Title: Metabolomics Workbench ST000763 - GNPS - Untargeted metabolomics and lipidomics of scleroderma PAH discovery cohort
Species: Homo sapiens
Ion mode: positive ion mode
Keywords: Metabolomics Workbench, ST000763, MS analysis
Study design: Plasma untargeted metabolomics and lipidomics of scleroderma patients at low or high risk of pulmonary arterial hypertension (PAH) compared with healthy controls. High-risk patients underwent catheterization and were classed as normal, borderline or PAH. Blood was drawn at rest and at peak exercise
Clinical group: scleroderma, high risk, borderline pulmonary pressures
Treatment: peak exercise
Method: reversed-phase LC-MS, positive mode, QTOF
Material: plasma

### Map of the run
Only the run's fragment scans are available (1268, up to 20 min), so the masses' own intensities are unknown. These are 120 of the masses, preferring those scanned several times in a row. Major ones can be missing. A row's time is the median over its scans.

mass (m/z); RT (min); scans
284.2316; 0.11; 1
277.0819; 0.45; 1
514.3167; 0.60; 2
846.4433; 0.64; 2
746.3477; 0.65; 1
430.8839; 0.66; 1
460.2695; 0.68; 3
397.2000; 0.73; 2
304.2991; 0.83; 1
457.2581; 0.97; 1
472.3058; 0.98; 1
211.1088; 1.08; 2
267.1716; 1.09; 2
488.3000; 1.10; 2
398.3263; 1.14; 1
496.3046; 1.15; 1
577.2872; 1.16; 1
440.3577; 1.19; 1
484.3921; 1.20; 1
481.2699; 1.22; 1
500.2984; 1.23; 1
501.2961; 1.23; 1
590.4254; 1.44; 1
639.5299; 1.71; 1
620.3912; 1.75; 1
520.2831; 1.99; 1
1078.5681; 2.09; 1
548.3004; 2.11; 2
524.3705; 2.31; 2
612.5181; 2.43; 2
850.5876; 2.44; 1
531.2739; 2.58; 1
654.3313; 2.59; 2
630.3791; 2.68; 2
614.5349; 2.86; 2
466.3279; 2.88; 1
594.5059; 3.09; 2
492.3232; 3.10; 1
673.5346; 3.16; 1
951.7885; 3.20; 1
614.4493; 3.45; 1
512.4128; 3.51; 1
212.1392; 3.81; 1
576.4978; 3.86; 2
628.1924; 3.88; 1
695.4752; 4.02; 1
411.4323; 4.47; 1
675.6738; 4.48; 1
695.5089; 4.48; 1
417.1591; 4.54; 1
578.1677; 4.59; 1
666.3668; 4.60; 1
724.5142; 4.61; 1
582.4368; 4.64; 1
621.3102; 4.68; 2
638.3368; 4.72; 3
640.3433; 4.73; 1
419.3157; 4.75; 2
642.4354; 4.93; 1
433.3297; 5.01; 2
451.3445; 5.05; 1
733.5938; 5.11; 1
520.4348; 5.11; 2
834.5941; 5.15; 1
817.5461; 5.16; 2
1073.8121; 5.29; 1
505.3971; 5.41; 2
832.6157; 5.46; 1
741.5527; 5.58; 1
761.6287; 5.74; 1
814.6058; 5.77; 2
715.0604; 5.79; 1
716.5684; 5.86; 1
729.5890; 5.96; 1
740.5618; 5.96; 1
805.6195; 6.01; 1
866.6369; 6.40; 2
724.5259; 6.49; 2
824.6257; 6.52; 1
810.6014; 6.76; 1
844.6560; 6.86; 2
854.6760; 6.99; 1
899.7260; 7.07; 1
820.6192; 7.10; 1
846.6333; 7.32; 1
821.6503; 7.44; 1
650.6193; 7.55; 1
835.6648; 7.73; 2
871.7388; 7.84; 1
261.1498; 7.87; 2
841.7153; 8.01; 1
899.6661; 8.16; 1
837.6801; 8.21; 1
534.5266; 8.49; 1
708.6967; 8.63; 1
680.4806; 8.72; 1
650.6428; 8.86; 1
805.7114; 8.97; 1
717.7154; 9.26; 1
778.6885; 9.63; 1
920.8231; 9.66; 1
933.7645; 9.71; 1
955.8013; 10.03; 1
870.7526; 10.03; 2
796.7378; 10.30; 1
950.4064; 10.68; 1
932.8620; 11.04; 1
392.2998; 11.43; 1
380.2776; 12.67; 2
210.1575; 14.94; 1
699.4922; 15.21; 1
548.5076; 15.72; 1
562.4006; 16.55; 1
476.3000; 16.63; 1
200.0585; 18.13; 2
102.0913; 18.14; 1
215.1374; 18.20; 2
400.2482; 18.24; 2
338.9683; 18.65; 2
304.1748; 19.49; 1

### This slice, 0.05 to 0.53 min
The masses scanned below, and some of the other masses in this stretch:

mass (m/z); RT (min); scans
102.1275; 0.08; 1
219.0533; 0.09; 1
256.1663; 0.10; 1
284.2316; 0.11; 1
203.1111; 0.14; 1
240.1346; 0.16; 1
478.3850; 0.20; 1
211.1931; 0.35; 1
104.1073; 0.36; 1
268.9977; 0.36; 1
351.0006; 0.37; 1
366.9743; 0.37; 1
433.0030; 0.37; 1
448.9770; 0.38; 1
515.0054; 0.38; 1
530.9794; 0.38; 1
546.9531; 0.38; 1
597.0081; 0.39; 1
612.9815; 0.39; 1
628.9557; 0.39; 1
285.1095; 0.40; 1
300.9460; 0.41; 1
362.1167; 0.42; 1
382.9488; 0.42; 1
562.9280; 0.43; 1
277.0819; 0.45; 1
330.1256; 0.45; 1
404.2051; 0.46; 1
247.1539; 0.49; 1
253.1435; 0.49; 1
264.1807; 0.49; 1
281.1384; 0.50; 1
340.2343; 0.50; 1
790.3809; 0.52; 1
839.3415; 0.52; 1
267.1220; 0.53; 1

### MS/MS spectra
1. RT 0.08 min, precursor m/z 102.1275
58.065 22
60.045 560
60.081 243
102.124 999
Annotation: Precursor loses C3H6 to 60.081. Low-mass fragments fit 60.081 C3H10N+. No confident formula. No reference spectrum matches.

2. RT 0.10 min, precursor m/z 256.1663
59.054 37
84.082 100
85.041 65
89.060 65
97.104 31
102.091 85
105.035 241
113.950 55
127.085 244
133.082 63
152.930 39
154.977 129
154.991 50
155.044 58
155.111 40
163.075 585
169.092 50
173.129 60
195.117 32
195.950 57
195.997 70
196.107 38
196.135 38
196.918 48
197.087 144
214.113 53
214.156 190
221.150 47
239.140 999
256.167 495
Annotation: Ion formula probably C12H22N3O3+. Estimated probability 0.87.
Fragment ions: 256.167 = precursor; 239.140 = C12H19N2O3+ (NH3 lost); 214.156 = C10H20N3O2+ (C2H2O lost); 173.129 = C8H17N2O2+ (C4H5NO lost); 163.075 = C10H11O2+; 105.035 = C7H5O+; 102.091 = C5H12NO+; 85.041 = C3H5N2O+

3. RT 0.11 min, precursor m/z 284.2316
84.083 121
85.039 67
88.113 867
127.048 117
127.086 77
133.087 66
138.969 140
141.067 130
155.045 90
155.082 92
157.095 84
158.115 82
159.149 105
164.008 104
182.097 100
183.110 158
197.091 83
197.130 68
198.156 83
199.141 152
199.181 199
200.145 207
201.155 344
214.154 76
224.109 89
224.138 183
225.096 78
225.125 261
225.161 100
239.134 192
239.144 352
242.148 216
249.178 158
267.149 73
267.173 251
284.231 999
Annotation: Low-mass fragments fit 88.113 C5H14N+, 85.039 C3H5N2O+. No confident formula. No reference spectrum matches.

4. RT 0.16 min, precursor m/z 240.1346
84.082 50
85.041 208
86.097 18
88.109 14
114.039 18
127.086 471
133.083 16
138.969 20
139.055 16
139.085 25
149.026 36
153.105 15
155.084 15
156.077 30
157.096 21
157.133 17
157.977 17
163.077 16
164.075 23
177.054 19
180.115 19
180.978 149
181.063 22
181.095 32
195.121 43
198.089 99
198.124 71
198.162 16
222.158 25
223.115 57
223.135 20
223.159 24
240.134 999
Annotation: Precursor loses C2H2O to 198.124, C3H6 to 198.089. Low-mass fragments fit 84.082 C5H10N+. No confident formula. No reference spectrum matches.

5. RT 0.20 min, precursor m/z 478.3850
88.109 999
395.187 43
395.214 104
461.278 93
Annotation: Ion formula probably C29H52NO4+. A better scan would help confirm this.

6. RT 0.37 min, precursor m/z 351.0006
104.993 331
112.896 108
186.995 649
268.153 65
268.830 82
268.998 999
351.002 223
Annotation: Reads as salt cluster ion (C8H12O8Na5+). Estimated probability 0.88.

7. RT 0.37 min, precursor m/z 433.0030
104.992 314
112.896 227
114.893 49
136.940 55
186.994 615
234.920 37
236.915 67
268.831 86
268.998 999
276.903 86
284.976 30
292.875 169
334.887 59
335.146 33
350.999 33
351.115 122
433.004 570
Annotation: Reads as salt cluster ion (C10H15O10Na6+). Estimated probability 0.83.

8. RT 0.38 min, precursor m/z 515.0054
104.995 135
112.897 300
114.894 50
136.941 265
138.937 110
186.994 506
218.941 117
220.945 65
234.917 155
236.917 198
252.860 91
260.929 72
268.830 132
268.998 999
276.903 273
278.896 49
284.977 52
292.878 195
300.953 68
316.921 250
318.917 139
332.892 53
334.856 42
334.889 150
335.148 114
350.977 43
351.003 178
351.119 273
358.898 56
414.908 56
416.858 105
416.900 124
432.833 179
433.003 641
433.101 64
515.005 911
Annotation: Reads as inorganic or metal-containing ion. Estimated probability 0.80.

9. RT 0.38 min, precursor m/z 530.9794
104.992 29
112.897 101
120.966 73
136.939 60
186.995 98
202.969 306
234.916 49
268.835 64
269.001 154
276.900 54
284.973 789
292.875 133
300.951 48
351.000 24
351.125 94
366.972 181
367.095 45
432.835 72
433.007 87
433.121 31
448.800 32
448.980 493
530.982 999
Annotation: Reads as inorganic or metal-containing ion. Estimated probability 0.80.

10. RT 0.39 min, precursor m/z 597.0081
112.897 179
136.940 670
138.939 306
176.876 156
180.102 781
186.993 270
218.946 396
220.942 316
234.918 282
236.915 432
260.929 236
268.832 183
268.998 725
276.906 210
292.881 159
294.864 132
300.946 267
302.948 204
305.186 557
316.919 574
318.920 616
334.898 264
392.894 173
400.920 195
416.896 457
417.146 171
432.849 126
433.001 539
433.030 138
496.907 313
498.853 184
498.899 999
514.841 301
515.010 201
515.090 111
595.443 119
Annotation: Reads as inorganic or metal-containing ion. Estimated probability 0.80.

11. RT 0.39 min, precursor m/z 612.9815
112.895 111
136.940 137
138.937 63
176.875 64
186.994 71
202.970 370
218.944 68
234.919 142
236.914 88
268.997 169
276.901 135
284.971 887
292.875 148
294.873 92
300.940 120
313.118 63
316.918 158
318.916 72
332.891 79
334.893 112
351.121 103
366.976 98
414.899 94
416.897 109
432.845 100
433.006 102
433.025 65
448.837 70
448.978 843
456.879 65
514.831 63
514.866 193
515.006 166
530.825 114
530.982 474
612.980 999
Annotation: Reads as inorganic or metal-containing ion. Estimated probability 0.80.

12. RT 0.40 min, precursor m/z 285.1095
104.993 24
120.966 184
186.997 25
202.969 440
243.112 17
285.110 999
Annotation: Ion formula probably C15H18NaO4+. This ion alone may not settle the call.

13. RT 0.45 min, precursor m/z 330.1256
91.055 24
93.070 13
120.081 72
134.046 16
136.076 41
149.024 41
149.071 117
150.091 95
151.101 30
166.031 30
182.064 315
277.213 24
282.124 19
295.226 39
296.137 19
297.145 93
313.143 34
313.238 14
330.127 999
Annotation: C17H19N3O2S, [M+H]+: Ufiprazole or an isomer (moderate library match). c1nc(CSc2nc3cc(OC)ccc3[nH]2)c(C)c(OC)c1C. (Organoheterocyclic compounds / Benzimidazoles).
Fragment ions: 330.127 = precursor; 282.124 = C16H16N3O2+ (CH4S lost); 182.064 = C9H12NOS+; 166.031 = C8H8NOS+; 150.091 = C9H12NO+; 149.071 = C8H9N2O+; 136.076 = C8H10NO+; 120.081 = C8H10N+; 93.070 = C7H9+; 91.055 = C7H7+

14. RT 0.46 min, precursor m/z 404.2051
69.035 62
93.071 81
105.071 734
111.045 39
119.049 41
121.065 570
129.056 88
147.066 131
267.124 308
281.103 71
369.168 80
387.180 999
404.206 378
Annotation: C22H30NO6+; most likely C22H26O6 as [M+NH4]+. No structure assigned. Estimated probability 0.99.
Fragment ions: 404.206 = precursor; 387.180 = C22H27O6+ (NH3 lost); 369.168 = C22H25O5+ (H2O + NH3 lost); 281.103 = C14H17O6+; 267.124 = C14H19O5+; 147.066 = C6H11O4+; 129.056 = C6H9O3+; 121.065 = C8H9O+; 119.049 = C8H7O+; 105.071 = C8H9+; 93.071 = C7H9+
Possible structures for C22H26O6 [M+NH4]+ (probability): Cc1ccc(C2OC3COC(c4ccc(C)cc4)OC3C(C(O)CO)O2)cc1 (47%); Cc1cccc(C2OC3COC(c4cccc(C)c4)OC3C(C(O)CO)O2)c1 (6%); Cc1ccccc1C1OC2COC(c3ccccc3C)OC2C(C(O)CO)O1 (5%); Cc1ccc(C2OCC(C3OC(c4ccc(C)cc4)OC3C(O)CO)O2)cc1 (4%); other (38%)

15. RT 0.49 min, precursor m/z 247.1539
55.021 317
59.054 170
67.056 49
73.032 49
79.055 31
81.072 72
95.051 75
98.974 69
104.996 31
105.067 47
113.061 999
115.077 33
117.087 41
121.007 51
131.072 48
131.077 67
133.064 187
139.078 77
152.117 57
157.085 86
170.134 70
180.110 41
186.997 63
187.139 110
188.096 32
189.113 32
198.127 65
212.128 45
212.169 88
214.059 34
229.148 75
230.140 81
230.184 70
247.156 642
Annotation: C12H23O5+; most likely C12H22O5 as [M+H]+. No structure assigned. Estimated probability 0.88.
Fragment ions: 247.156 = precursor; 157.085 = C8H13O3+ (C4H10O2 lost); 133.064 = C9H9O+; 131.072 = C6H11O3+; 113.061 = C6H9O2+

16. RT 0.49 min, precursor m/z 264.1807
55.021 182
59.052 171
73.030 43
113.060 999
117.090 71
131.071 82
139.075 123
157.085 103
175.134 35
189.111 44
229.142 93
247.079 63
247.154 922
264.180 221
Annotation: Elutes with scan 15, and the two masses fit one molecule, C12H22O5, as [M+H]+ there and [M+NH4]+ here. So this ion is probably C12H26NO5+.
Fragment ions: 264.180 = precursor; 247.154 = C12H23O5+ (NH3 lost); 139.075 = C8H11O2+; 131.071 = C6H11O3+; 113.060 = C6H9O2+; 73.030 = C3H5O2+

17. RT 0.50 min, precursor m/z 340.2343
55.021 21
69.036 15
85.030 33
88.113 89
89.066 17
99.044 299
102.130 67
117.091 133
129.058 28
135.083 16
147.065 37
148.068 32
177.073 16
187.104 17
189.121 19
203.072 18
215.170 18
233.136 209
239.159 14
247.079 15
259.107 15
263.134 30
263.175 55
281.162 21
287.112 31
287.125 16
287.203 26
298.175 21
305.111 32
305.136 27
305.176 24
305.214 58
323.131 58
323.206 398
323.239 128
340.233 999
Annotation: Ion formula C15H34NO7+; adduct and structure open. Estimated probability 0.93. Likely class: Carboxylic acids and derivatives.
Fragment ions: 340.233 = precursor; 323.206 = C15H31O7+ (NH3 lost); 281.162 = C12H25O7+ (C3H9N lost); 147.065 = C6H11O4+; 117.091 = C6H13O2+; 99.044 = C5H7O2+; 85.030 = C4H5O2+

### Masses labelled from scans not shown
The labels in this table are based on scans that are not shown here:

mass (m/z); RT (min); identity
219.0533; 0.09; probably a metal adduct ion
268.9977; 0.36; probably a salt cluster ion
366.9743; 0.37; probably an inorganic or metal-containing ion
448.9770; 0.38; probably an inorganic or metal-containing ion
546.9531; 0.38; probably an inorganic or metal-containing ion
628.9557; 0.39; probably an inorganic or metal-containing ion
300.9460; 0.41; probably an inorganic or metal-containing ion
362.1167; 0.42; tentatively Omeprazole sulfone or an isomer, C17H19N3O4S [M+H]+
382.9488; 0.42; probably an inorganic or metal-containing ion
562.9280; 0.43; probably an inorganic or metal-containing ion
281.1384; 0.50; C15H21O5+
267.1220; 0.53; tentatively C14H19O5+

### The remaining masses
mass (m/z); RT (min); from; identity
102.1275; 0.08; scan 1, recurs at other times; unlabelled (perhaps background, or a peak's tail)
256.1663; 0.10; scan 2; tentatively C12H22N3O3+
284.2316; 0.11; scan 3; unlabelled
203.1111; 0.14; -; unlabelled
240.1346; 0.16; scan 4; unlabelled
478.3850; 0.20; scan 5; tentatively C29H52NO4+
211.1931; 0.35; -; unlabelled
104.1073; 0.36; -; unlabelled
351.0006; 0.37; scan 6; probably a salt cluster ion
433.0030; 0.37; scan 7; probably a salt cluster ion
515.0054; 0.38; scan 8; probably an inorganic or metal-containing ion
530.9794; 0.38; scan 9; probably an inorganic or metal-containing ion
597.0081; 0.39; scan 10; probably an inorganic or metal-containing ion
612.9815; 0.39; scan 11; probably an inorganic or metal-containing ion
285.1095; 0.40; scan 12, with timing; tentatively C15H18NaO4+, though it may just be [M+K]+ of the molecule that gives 247.1539 (C12H22O5)
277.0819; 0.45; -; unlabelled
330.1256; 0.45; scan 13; tentatively Ufiprazole or an isomer, C17H19N3O2S [M+H]+
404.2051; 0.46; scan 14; probably C22H26O6 [M+NH4]+
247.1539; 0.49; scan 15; probably C12H22O5 [M+H]+
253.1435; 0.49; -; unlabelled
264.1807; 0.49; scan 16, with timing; probably [M+NH4]+ of the molecule that gives 247.1539 (C12H22O5)
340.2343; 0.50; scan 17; C15H34NO7+
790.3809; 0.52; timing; probably [2M+NH4]+ of the molecule that gives 404.2051 (C22H26O6)
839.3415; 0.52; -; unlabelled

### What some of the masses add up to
- At 0.46 min, 2 masses probably come from one molecule, C22H26O6: 404.2051 [M+NH4]+ and 790.3809 [2M+NH4]+.
- At 0.49 min, 2 masses probably come from one molecule, C12H22O5: 247.1539 [M+H]+ and 264.1807 [M+NH4]+.